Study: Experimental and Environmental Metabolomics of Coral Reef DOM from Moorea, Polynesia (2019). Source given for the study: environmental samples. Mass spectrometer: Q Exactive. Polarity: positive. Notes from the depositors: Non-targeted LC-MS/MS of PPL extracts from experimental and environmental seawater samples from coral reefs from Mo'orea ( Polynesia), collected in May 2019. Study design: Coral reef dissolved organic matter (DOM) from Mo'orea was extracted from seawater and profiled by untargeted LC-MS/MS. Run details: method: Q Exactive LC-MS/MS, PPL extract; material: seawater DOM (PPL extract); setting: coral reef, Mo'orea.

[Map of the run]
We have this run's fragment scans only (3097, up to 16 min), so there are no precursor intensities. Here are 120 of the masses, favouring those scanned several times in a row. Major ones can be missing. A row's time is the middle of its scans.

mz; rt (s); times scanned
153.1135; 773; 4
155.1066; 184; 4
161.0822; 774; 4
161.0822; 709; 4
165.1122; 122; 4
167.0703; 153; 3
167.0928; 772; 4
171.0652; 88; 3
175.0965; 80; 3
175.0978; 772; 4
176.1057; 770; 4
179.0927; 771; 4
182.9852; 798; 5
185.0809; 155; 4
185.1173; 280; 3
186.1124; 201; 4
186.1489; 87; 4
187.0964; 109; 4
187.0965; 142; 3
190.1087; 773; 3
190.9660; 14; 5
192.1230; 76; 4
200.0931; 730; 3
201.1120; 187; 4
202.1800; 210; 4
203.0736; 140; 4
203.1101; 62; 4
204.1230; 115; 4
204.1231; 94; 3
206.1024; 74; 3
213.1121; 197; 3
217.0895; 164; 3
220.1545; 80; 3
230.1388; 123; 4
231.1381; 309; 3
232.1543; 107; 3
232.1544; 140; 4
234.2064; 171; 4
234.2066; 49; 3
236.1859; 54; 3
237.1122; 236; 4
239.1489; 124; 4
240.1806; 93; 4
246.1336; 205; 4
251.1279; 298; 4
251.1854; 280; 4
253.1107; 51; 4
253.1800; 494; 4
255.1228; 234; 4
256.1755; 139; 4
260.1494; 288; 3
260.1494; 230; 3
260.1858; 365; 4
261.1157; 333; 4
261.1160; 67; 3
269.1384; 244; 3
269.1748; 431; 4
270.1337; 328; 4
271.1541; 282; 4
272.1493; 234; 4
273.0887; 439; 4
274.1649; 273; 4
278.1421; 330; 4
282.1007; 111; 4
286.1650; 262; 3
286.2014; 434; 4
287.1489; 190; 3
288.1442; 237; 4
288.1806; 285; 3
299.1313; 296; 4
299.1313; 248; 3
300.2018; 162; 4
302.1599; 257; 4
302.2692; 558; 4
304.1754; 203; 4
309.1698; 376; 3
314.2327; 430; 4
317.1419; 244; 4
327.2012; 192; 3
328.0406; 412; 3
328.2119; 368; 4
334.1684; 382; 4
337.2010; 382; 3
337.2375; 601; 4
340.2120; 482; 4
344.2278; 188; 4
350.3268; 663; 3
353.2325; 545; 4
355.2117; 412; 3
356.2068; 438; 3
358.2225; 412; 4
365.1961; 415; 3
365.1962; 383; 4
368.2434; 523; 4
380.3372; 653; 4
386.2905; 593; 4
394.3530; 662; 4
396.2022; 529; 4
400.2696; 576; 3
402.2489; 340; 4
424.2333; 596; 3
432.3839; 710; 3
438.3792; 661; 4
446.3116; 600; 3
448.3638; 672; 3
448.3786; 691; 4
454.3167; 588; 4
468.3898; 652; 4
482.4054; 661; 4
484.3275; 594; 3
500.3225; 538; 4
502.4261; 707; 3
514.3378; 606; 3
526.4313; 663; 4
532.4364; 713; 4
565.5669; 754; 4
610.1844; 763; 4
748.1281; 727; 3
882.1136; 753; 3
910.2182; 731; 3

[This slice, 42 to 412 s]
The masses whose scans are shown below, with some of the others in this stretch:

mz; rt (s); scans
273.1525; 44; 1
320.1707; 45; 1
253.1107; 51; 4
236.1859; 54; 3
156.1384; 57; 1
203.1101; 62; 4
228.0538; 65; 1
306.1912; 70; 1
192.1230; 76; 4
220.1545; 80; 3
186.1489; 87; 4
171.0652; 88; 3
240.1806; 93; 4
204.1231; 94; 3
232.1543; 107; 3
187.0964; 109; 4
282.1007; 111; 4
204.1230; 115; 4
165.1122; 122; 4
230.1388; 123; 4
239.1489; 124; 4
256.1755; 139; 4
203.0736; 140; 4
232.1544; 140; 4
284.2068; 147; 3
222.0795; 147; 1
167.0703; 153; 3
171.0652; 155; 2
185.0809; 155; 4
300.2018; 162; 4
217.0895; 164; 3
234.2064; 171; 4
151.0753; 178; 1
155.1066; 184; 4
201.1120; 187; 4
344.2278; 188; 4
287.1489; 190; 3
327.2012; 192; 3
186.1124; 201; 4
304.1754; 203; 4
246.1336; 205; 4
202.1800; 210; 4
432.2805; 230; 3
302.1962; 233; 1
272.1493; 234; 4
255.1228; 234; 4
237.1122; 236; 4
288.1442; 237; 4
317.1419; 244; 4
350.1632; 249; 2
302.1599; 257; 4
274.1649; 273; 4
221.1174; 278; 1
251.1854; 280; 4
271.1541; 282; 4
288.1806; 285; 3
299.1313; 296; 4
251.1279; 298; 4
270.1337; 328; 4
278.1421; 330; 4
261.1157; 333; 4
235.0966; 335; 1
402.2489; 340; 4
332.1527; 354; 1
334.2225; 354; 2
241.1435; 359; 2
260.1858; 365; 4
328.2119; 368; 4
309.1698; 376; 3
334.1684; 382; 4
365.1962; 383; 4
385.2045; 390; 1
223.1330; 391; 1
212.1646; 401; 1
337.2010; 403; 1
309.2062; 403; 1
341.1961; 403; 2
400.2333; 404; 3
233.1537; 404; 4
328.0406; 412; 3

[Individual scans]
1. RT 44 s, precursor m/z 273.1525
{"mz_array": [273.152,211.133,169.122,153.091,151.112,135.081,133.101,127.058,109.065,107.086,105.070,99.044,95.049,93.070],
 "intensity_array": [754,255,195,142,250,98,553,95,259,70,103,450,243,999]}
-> Ion formula probably C14H25O3S+. (p = 0.76).
Peak formulas, by exact mass: 273.152: precursor | 211.133: C12H19O3+ (loss of C2H6S) | 169.122: C10H17O2+ (loss of C4H8OS) | 153.091: C9H13O2+ (loss of C5H12OS) | 151.112: C10H15O+ (loss of C4H10O2S) | 127.058: C7H11S+ (loss of C7H14O3) | 109.065: C7H9O+ (loss of C7H16O2S) | 107.086: C8H11+ (loss of C6H14O3S) | 105.070: C8H9+ | 99.044: C5H7O2+ (loss of C9H18OS) | 95.049: C6H7O+ (loss of C8H18O2S) | 93.070: C7H9+ (loss of C7H16O3S)

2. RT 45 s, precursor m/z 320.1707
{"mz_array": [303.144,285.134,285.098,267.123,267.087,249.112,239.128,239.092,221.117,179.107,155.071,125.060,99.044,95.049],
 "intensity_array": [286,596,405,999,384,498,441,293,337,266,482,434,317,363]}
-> The ion is C14H26NO7+. (p = 0.98).
Peak formulas, by exact mass: 303.144: C14H23O7+ (loss of NH3) | 285.134: C14H21O6+ (loss of H2O + NH3) | 267.123: C14H19O5+ (loss of 2 H2O + NH3) | 249.112: C14H17O4+ | 239.128: C13H19O4+ | 239.092: C12H15O5+ | 221.117: C13H17O3+ | 179.107: C11H15O2+ | 155.071: C8H11O3+ (loss of C6H15NO4) | 125.060: C7H9O2+ (loss of C7H17NO5) | 99.044: C5H7O2+ | 95.049: C6H7O+

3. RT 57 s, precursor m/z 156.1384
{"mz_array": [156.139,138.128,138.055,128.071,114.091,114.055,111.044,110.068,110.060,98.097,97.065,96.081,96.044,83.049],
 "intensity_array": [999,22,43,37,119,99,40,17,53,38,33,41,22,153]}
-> The ion is C9H18NO+. May be an in-source fragment. (p = 1.00).
Peak formulas, by exact mass: 156.139: precursor | 138.128: C9H16N+ (loss of H2O) | 114.091: C6H12NO+ (loss of C3H6) | 98.097: C6H12N+ (loss of C3H6O) | 97.065: C6H9O+ (loss of C3H9N) | 96.081: C6H10N+ (loss of C3H8O) | 83.049: C5H7O+ (loss of C4H11N)

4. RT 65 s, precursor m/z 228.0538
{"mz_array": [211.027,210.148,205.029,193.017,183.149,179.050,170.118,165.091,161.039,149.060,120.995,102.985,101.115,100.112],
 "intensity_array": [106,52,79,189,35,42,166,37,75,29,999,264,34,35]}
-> Likely formula C6H10O6S ([M+NH4]+, ion C6H14NO6S+). (p = 0.99).
Peak formulas, by exact mass: 211.027: C6H11O6S+ (loss of NH3) | 193.017: C6H9O5S+ (loss of H2O + NH3) | 120.995: C3H5O3S+ (loss of C3H9NO3) | 102.985: C3H3O2S+

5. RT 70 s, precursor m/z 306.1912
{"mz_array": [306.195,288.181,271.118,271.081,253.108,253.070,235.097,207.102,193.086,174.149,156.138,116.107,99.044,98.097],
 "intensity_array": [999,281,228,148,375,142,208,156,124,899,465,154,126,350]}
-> Mass differences fit H2O to 288.181, C5H8O4 to 174.149. By mass alone: 174.149 C9H20NO2+, 156.138 C9H18NO+, 116.107 C6H14NO+, 99.044 C5H7O2+, 98.097 C6H12N+. No confident formula. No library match.

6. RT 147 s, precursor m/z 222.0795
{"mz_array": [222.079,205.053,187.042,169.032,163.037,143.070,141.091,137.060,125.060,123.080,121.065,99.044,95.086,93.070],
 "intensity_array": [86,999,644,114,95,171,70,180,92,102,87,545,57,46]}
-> Likely formula C8H12O4S ([M+NH4]+, ion C8H16NO4S+). (p = 0.95).
Peak formulas, by exact mass: 222.079: precursor | 205.053: C8H13O4S+ (loss of NH3) | 187.042: C8H11O3S+ (loss of H2O + NH3) | 169.032: C8H9O2S+ (loss of 2 H2O + NH3) | 143.070: C7H11O3+ (loss of CH5NOS) | 141.091: C8H13O2+ (loss of H3NO2S) | 137.060: C8H9O2+ | 125.060: C7H9O2+ | 121.065: C8H9O+ | 99.044: C5H7O2+ (loss of C3H9NO2S) | 95.086: C7H11+ (loss of CH5NO4S) | 93.070: C7H9+

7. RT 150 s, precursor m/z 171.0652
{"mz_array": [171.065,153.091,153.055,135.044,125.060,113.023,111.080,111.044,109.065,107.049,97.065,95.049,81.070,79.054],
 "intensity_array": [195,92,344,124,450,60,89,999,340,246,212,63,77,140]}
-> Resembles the [M+H]+ spectrum of Hydroxyphenyllactic acid (O=C(O)C(O)Cc1ccc(O)cc1, m/z 183.0652); the precursor differs by -C. (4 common, 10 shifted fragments) Formula C8H10O4, [M+H]+. The link is tentative.
Peak formulas, by exact mass: 171.065: precursor | 153.055: C8H9O3+ (loss of H2O) | 135.044: C8H7O2+ (loss of 2 H2O) | 125.060: C7H9O2+ (loss of CH2O2) | 111.044: C6H7O2+ (loss of C2H4O2) | 109.065: C7H9O+ (loss of CH2O3) | 107.049: C7H7O+ (loss of CH2O2 + H2O) | 97.065: C6H9O+ (loss of C2H2O3) | 95.049: C6H7O+ (loss of C2H4O3) | 81.070: C6H9+ (loss of C2H2O4) | 79.054: C6H7+ (loss of C2H4O4)

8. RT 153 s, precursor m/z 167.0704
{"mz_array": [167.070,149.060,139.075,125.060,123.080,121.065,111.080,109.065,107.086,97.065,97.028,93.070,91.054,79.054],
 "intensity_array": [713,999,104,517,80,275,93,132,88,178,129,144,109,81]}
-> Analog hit: 3,4-dihydroxyphenylglycol | OCC(O)c1ccc(O)c(O)c1 | [M+H-H2O]+ | delta +14.0157 | +CH2. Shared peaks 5, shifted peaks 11. That gives C9H11O3+. The scaffold is a hypothesis.
Peak formulas, by exact mass: 167.070: precursor | 149.060: C9H9O2+ (loss of H2O) | 139.075: C8H11O2+ (loss of CO) | 125.060: C7H9O2+ (loss of C2H2O) | 121.065: C8H9O+ (loss of CH2O2) | 111.080: C7H11O+ (loss of C2O2) | 109.065: C7H9O+ (loss of C2H2O2) | 97.065: C6H9O+ (loss of C3H2O2) | 93.070: C7H9+ (loss of C2H2O3) | 79.054: C6H7+ (loss of C3H4O3)

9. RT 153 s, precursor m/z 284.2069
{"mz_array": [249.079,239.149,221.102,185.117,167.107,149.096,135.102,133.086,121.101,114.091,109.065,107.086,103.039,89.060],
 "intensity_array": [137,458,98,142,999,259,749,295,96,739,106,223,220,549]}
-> The ion is C12H30NO6+. (p = 0.97).
Peak formulas, by exact mass: 239.149: C10H23O6+ (loss of C2H7N) | 185.117: C10H17O3+ | 167.107: C10H15O2+ | 135.102: C6H15O3+ (loss of C6H15NO3) | 109.065: C7H9O+ | 107.086: C8H11+ | 103.039: C4H7O3+ | 89.060: C4H9O2+

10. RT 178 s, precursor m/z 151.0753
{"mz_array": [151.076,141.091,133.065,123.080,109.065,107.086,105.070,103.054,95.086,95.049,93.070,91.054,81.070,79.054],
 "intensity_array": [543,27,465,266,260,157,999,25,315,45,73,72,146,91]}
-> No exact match. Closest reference: 3,4-dihydroxyphenylglycol, OCC(O)c1ccc(O)c(O)c1 ([M+H-H2O]+ 153.0546), shifted by -1.9793 (+CH2 -O). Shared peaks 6, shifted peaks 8. Ion formula C9H11O2+. The formula is firmer than the structure.
Peak formulas, by exact mass: 151.076: precursor | 133.065: C9H9O+ (loss of H2O) | 109.065: C7H9O+ (loss of C2H2O) | 107.086: C8H11+ (loss of CO2) | 105.070: C8H9+ (loss of CH2O2) | 95.086: C7H11+ (loss of C2O2) | 95.049: C6H7O+ (loss of C3H4O) | 93.070: C7H9+ (loss of C2H2O2) | 91.054: C7H7+ (loss of C2H4O2) | 81.070: C6H9+ (loss of C3H2O2) | 79.054: C6H7+ (loss of C3H4O2)

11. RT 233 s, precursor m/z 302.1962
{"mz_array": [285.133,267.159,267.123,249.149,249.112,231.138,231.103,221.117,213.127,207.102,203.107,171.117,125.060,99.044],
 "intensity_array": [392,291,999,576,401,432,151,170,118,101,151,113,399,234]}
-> Likely formula C15H24O5 ([M+NH4]+, ion C15H28NO5+). (p = 0.87).
Peak formulas, by exact mass: 267.159: C15H23O4+ (loss of H2O + NH3) | 249.149: C15H21O3+ (loss of 2 H2O + NH3) | 231.138: C15H19O2+ | 221.117: C13H17O3+ | 213.127: C15H17O+ | 207.102: C12H15O3+ | 203.107: C13H15O2+ | 171.117: C13H15+ | 125.060: C7H9O2+ (loss of C8H19NO3) | 99.044: C5H7O2+

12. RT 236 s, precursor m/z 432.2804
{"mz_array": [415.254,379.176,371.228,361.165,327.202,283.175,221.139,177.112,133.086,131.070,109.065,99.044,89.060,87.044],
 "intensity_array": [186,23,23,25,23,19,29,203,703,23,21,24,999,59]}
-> [M+NH4]+ of C18H38O10, probably Nonaethylene glycol, OCCOCCOCCOCCOCCOCCOCCOCCOCCO. (p = 0.88). Class: Organooxygen compounds.
Possible structures for C18H38O10 [M+NH4]+ (probability): Nonaethylene glycol, OCCOCCOCCOCCOCCOCCOCCOCCOCCO, p=88% | none of these, p=12%
Peak formulas, by exact mass: 415.254: C18H39O10+ (loss of NH3) | 177.112: C8H17O4+ from *CCOCCOCCOCCO | 89.060: C4H9O2+ from *CCOCCO | 87.044: C4H7O2+

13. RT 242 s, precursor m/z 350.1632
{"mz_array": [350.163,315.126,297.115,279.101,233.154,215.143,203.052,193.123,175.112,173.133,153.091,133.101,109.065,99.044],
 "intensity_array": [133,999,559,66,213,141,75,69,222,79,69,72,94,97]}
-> Ion formula probably C15H28NO6S+. (p = 0.75).
Peak formulas, by exact mass: 350.163: precursor | 315.126: C15H23O5S+ (loss of H2O + NH3) | 297.115: C15H21O4S+ (loss of 2 H2O + NH3) | 203.052: C12H11OS+ | 193.123: C12H17O2+ | 175.112: C12H15O+ | 173.133: C13H17+ | 153.091: C9H13O2+ (loss of C6H15NO4S) | 109.065: C7H9O+ | 99.044: C5H7O2+

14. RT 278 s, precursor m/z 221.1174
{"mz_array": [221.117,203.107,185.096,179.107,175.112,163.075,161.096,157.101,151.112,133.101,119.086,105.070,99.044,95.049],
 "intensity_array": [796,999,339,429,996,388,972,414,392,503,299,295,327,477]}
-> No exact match. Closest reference: artemisinin, CC1CCC2C(C)C(=O)OC3OC4(C)CCC1C32OO4 ([M+H-H2O]+ 265.1434), shifted by -44.0262 (-C2H4O). 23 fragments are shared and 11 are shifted. Ion formula C13H17O3+. The formula is firmer than the structure.
Peak formulas, by exact mass: 221.117: precursor | 203.107: C13H15O2+ (loss of H2O) | 185.096: C13H13O+ (loss of 2 H2O) | 179.107: C11H15O2+ (loss of C2H2O) | 175.112: C12H15O+ (loss of CH2O2) | 163.075: C10H11O2+ (loss of C3H6O) | 161.096: C11H13O+ (loss of C2H4O2) | 157.101: C12H13+ (loss of CH2O2 + H2O) | 119.086: C9H11+ (loss of C4H6O3) | 105.070: C8H9+ (loss of C5H8O3) | 95.049: C6H7O+ (loss of C7H10O2)

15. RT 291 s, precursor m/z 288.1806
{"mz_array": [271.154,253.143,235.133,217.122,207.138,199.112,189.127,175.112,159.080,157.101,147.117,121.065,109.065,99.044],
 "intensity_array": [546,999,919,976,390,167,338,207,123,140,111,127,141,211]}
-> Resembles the [M+H]+ spectrum of a known compound (NC(CCCCCC(=O)O)CCCCC(=O)O, m/z 246.1700); the precursor differs by +C2H2O. 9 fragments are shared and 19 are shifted. Likely C14H25NO5, observed as [M+H]+. The formula is firmer than the structure.
Peak formulas, by exact mass: 271.154: C14H23O5+ (loss of NH3) | 253.143: C14H21O4+ (loss of H2O + NH3) | 235.133: C14H19O3+ (loss of 2 H2O + NH3) | 217.122: C14H17O2+ | 207.138: C13H19O2+ | 199.112: C14H15O+ | 189.127: C13H17O+ | 175.112: C12H15O+ | 157.101: C12H13+ | 147.117: C11H15+ | 121.065: C8H9O+ | 109.065: C7H9O+ (loss of C7H17NO4)

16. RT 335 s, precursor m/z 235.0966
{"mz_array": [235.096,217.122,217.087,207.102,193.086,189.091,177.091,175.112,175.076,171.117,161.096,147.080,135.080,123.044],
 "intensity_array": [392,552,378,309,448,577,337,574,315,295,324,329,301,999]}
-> The ion is C13H15O4+. (p = 1.00).
Peak formulas, by exact mass: 235.096: precursor | 217.087: C13H13O3+ (loss of H2O) | 207.102: C12H15O3+ (loss of CO) | 193.086: C11H13O3+ (loss of C2H2O) | 189.091: C12H13O2+ (loss of CH2O2) | 177.091: C11H13O2+ (loss of C2H2O2) | 175.076: C11H11O2+ (loss of C2H4O2) | 161.096: C11H13O+ (loss of C2H2O3) | 147.080: C10H11O+ (loss of C3H4O3) | 123.044: C7H7O2+ (loss of C6H8O2)

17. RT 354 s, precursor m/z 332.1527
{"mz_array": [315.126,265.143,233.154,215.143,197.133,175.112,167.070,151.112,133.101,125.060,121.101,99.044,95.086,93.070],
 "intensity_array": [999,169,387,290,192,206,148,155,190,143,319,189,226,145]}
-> Ion formula probably C15H26NO5S+. (p = 0.88).
Peak formulas, by exact mass: 315.126: C15H23O5S+ (loss of NH3) | 265.143: C15H21O4+ | 233.154: C15H21O2+ | 175.112: C12H15O+ | 167.070: C9H11O3+ (loss of C6H15NO2S) | 151.112: C10H15O+ (loss of C5H11NO4S) | 125.060: C7H9O2+ | 99.044: C5H7O2+ | 95.086: C7H11+ | 93.070: C7H9+

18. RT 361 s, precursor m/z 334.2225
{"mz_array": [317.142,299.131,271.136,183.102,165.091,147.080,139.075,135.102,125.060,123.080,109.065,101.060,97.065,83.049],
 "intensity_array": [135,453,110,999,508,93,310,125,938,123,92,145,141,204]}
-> Likely formula C16H28O6 ([M+NH4]+, ion C16H32NO6+). (p = 0.90).
Peak formulas, by exact mass: 183.102: C10H15O3+ | 165.091: C10H13O2+ | 147.080: C10H11O+ | 139.075: C8H11O2+ | 135.102: C6H15O3+ (loss of C10H17NO3) | 125.060: C7H9O2+ | 109.065: C7H9O+ | 101.060: C5H9O2+ | 97.065: C6H9O+ | 83.049: C5H7O+

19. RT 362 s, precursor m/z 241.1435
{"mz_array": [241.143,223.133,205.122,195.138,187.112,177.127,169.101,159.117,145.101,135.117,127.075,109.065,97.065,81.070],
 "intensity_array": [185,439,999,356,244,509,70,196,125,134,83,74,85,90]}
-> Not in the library, but it fragments like 5,8-Dihydroxy-3,5,8-trimethyl-4a,5,6,7,7a,8,9,9a-octahydroazuleno[6,5-b]furan-2(4H)-one (CC1=C2CC3C(CCC3(C)O)C(C)(O)CC2OC1=O) offset by -26.0157 = -C2H2. (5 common, 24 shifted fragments) That gives C13H20O4 ([M+H]+). Treat the relationship as a lead only.
Peak formulas, by exact mass: 241.143: precursor | 223.133: C13H19O3+ (loss of H2O) | 205.122: C13H17O2+ (loss of 2 H2O) | 187.112: C13H15O+ (loss of 3 H2O) | 177.127: C12H17O+ (loss of CH2O2 + H2O) | 169.101: C13H13+ | 159.117: C12H15+ | 135.117: C10H15+ (loss of C3H6O4) | 97.065: C6H9O+ (loss of C7H12O3) | 81.070: C6H9+ (loss of C7H12O4)

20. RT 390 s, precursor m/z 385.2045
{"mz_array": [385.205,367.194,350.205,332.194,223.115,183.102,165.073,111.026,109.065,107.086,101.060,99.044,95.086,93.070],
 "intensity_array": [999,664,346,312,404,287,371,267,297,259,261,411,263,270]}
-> Precursor ion composition C20H33O5S+; no structure assigned.
Peak formulas, by exact mass: 385.205: precursor | 367.194: C20H31O4S+ (loss of H2O) | 223.115: C13H19OS+ (loss of C7H14O4) | 183.102: C10H15O3+ | 165.073: C10H13S+ | 111.026: C6H7S+ | 109.065: C7H9O+ | 107.086: C8H11+ | 101.060: C5H9O2+ | 99.044: C5H7O2+ | 95.086: C7H11+ | 93.070: C7H9+

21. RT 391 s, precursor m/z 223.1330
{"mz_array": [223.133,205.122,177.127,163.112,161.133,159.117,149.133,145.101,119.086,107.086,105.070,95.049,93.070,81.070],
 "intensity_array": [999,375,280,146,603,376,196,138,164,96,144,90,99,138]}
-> Level 3: related to the [M+H]+ ion of parthenolide, C=C1C(=O)OC2C1CCC(C)=CCCC1(C)OC21, with -C2H2 (-26.0157 Da). 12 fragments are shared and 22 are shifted. So [M+H]+ of C13H18O3. Likely change: C2H2 fewer. The formula is firmer than the structure.
Peak formulas, by exact mass: 223.133: precursor | 205.122: C13H17O2+ (loss of H2O) | 177.127: C12H17O+ (loss of CH2O2) | 163.112: C11H15O+ (loss of C2H4O2) | 161.133: C12H17+ (loss of CH2O3) | 159.117: C12H15+ (loss of CH2O2 + H2O) | 149.133: C11H17+ (loss of C2H2O3) | 119.086: C9H11+ (loss of C4H8O3) | 107.086: C8H11+ (loss of C5H8O3) | 105.070: C8H9+ (loss of C5H10O3) | 95.049: C6H7O+ (loss of C7H12O2) | 93.070: C7H9+ (loss of C6H10O3) | 81.070: C6H9+ (loss of C7H10O3)

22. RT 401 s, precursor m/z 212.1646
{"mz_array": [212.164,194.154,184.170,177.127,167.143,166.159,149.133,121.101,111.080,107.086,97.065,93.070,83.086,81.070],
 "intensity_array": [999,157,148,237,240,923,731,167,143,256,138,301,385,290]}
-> The ion is C12H22NO2+. (p = 1.00).
Peak formulas, by exact mass: 212.164: precursor | 194.154: C12H20NO+ (loss of H2O) | 184.170: C11H22NO+ (loss of CO) | 177.127: C12H17O+ (loss of H2O + NH3) | 167.143: C11H19O+ (loss of CH3NO) | 166.159: C11H20N+ (loss of CH2O2) | 149.133: C11H17+ (loss of CH5NO2) | 111.080: C7H11O+ (loss of C5H11NO) | 107.086: C8H11+ (loss of C4H11NO2) | 97.065: C6H9O+ (loss of C6H13NO) | 93.070: C7H9+ (loss of C5H13NO2) | 83.086: C6H11+ (loss of C6H11NO2) | 81.070: C6H9+ (loss of C6H13NO2)

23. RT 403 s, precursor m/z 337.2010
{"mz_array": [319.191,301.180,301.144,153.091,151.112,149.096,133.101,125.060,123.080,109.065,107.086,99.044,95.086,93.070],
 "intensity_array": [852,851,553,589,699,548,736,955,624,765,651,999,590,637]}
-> The ion is C19H29O5+. (p = 1.00).
Peak formulas, by exact mass: 319.191: C19H27O4+ (loss of H2O) | 301.180: C19H25O3+ (loss of 2 H2O) | 153.091: C9H13O2+ (loss of C10H16O3) | 151.112: C10H15O+ (loss of C9H14O4) | 125.060: C7H9O2+ | 109.065: C7H9O+ | 107.086: C8H11+ | 99.044: C5H7O2+ | 95.086: C7H11+ | 93.070: C7H9+

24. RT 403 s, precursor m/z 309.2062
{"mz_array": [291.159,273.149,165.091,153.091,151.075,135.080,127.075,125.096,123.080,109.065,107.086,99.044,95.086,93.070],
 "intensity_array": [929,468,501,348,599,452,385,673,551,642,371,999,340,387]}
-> The ion is C18H29O4+. (p = 0.98).
Peak formulas, by exact mass: 165.091: C10H13O2+ (loss of C8H16O2) | 153.091: C9H13O2+ (loss of C9H16O2) | 151.075: C9H11O2+ (loss of C9H18O2) | 127.075: C7H11O2+ (loss of C11H18O2) | 125.096: C8H13O+ (loss of C10H16O3) | 109.065: C7H9O+ | 107.086: C8H11+ | 99.044: C5H7O2+ | 95.086: C7H11+ | 93.070: C7H9+

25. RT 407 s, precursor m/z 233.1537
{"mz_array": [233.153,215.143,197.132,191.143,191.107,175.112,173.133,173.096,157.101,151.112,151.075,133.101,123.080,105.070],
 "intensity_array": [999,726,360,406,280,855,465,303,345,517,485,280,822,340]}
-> The ion is C15H21O2+. (p = 1.00).
Peak formulas, by exact mass: 233.153: precursor | 215.143: C15H19O+ (loss of H2O) | 197.132: C15H17+ (loss of 2 H2O) | 191.143: C13H19O+ (loss of C2H2O) | 191.107: C12H15O2+ (loss of C3H6) | 175.112: C12H15O+ (loss of C3H6O) | 173.133: C13H17+ (loss of C2H4O2) | 173.096: C12H13O+ (loss of C3H8O) | 157.101: C12H13+ (loss of C3H8O2) | 151.112: C10H15O+ (loss of C5H6O) | 151.075: C9H11O2+ (loss of C6H10) | 105.070: C8H9+ (loss of C7H12O2)

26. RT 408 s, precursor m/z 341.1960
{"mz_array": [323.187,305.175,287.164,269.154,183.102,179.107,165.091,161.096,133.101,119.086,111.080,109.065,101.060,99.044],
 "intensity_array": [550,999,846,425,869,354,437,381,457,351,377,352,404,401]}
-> The ion is C18H29O6+. (p = 0.99).
Peak formulas, by exact mass: 305.175: C18H25O4+ (loss of 2 H2O) | 287.164: C18H23O3+ (loss of 3 H2O) | 269.154: C18H21O2+ | 183.102: C10H15O3+ (loss of C8H14O3) | 179.107: C11H15O2+ (loss of C7H14O4) | 165.091: C10H13O2+ (loss of C8H16O4) | 161.096: C11H13O+ (loss of C7H16O5) | 119.086: C9H11+ | 111.080: C7H11O+ | 109.065: C7H9O+ | 101.060: C5H9O2+ | 99.044: C5H7O2+

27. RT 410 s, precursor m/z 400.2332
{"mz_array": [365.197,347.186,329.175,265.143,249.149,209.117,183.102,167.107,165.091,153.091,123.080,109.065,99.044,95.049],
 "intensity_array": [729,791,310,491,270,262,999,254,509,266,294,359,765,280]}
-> Likely formula C20H30O7 ([M+NH4]+, ion C20H34NO7+). (p = 0.97).
Peak formulas, by exact mass: 365.197: C20H29O6+ (loss of H2O + NH3) | 347.186: C20H27O5+ (loss of 2 H2O + NH3) | 329.175: C20H25O4+ | 265.143: C15H21O4+ (loss of C5H13NO3) | 249.149: C15H21O3+ (loss of C5H13NO4) | 209.117: C12H17O3+ (loss of C8H17NO4) | 183.102: C10H15O3+ | 167.107: C10H15O2+ | 165.091: C10H13O2+ | 153.091: C9H13O2+ | 109.065: C7H9O+ | 99.044: C5H7O2+ | 95.049: C6H7O+

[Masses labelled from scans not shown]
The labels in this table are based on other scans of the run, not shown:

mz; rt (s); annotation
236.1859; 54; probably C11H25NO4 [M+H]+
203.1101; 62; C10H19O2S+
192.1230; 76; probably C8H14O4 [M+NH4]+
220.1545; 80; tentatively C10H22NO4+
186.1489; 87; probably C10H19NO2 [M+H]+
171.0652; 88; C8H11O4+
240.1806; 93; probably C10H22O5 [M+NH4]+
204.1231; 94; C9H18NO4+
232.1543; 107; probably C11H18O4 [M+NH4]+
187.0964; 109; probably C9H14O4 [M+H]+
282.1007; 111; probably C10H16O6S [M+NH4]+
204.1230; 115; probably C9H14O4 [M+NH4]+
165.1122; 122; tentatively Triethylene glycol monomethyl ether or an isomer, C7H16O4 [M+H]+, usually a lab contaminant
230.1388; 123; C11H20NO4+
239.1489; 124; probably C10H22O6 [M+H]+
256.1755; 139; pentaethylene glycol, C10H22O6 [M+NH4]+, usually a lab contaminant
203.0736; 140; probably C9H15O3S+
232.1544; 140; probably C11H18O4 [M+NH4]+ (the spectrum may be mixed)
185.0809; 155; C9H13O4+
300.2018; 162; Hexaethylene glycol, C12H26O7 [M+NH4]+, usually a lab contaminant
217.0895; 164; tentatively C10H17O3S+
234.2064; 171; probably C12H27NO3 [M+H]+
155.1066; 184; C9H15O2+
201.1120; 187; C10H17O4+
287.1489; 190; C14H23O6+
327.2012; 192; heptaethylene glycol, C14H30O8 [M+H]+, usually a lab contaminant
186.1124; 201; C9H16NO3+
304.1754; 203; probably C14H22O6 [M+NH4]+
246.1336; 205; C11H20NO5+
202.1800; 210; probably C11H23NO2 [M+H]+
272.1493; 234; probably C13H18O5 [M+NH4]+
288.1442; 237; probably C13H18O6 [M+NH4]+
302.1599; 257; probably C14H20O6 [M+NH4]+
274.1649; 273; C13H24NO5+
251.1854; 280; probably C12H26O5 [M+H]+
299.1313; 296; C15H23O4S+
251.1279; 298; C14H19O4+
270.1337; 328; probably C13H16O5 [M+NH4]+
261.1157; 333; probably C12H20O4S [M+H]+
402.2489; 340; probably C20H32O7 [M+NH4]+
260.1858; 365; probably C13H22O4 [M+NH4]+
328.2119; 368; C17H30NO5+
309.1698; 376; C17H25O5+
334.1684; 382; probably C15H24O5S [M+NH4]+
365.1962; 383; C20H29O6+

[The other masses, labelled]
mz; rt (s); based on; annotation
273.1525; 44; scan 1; tentatively C14H25O3S+
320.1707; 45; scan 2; C14H26NO7+
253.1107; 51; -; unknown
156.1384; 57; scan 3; C9H18NO+
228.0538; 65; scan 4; probably C6H10O6S [M+NH4]+
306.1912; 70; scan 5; unknown
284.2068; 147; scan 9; C12H30NO6+
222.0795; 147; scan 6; probably C8H12O4S [M+NH4]+
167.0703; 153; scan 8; C9H11O3+
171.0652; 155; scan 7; probably C8H10O4 [M+H]+
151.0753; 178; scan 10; C9H11O2+
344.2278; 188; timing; probably [M+NH4]+ of the molecule that gives 327.2012 (heptaethylene glycol), usually a lab contaminant
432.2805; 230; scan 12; likely Nonaethylene glycol, C18H38O10 [M+NH4]+, usually a lab contaminant
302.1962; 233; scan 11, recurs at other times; probably C15H24O5 [M+NH4]+ (perhaps background, or a peak's tail)
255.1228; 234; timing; probably [M+H]+ of the molecule that gives 272.1493 (C13H18O5)
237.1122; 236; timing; probably [M+H-H2O]+ of the molecule that gives 272.1493 (C13H18O5)
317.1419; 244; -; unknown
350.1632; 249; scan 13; tentatively C15H28NO6S+
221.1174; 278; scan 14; C13H17O3+
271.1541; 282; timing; probably [M+H-NH3]+ of the molecule that gives 288.1806 (C14H25NO5)
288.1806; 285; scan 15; probably C14H25NO5 [M+H]+
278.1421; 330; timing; probably [M+NH4]+ of the molecule that gives 261.1157 (C12H20O4S)
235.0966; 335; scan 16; C13H15O4+
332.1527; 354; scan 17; tentatively C15H26NO5S+
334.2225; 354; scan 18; probably C16H28O6 [M+NH4]+
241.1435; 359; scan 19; probably C13H20O4 [M+H]+
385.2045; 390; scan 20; C20H33O5S+
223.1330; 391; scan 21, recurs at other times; probably C13H18O3 [M+H]+ (perhaps background, or a peak's tail)
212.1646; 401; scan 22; C12H22NO2+
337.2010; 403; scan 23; C19H29O5+
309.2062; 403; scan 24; C18H29O4+
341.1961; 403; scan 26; C18H29O6+
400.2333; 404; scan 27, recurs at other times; probably C20H30O7 [M+NH4]+ (perhaps background, or a peak's tail)
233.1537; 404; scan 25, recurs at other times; C15H21O2+ (perhaps background, or a peak's tail)
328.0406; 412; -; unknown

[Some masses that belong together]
- At 192 s, 2 masses probably come from one molecule, heptaethylene glycol (C14H30O8), usually a lab contaminant: 327.2012 [M+H]+ and 344.2278 [M+NH4]+.
- At 234 s, 3 masses probably come from one molecule, C13H18O5: 272.1493 [M+NH4]+, 255.1228 [M+H]+ and 237.1122 [M+H-H2O]+.
- At 285 s, 2 masses probably come from one molecule, C14H25NO5: 288.1806 [M+H]+ and 271.1541 [M+H-NH3]+.
- At 333 s, 2 masses probably come from one molecule, C12H20O4S: 261.1157 [M+H]+ and 278.1421 [M+NH4]+.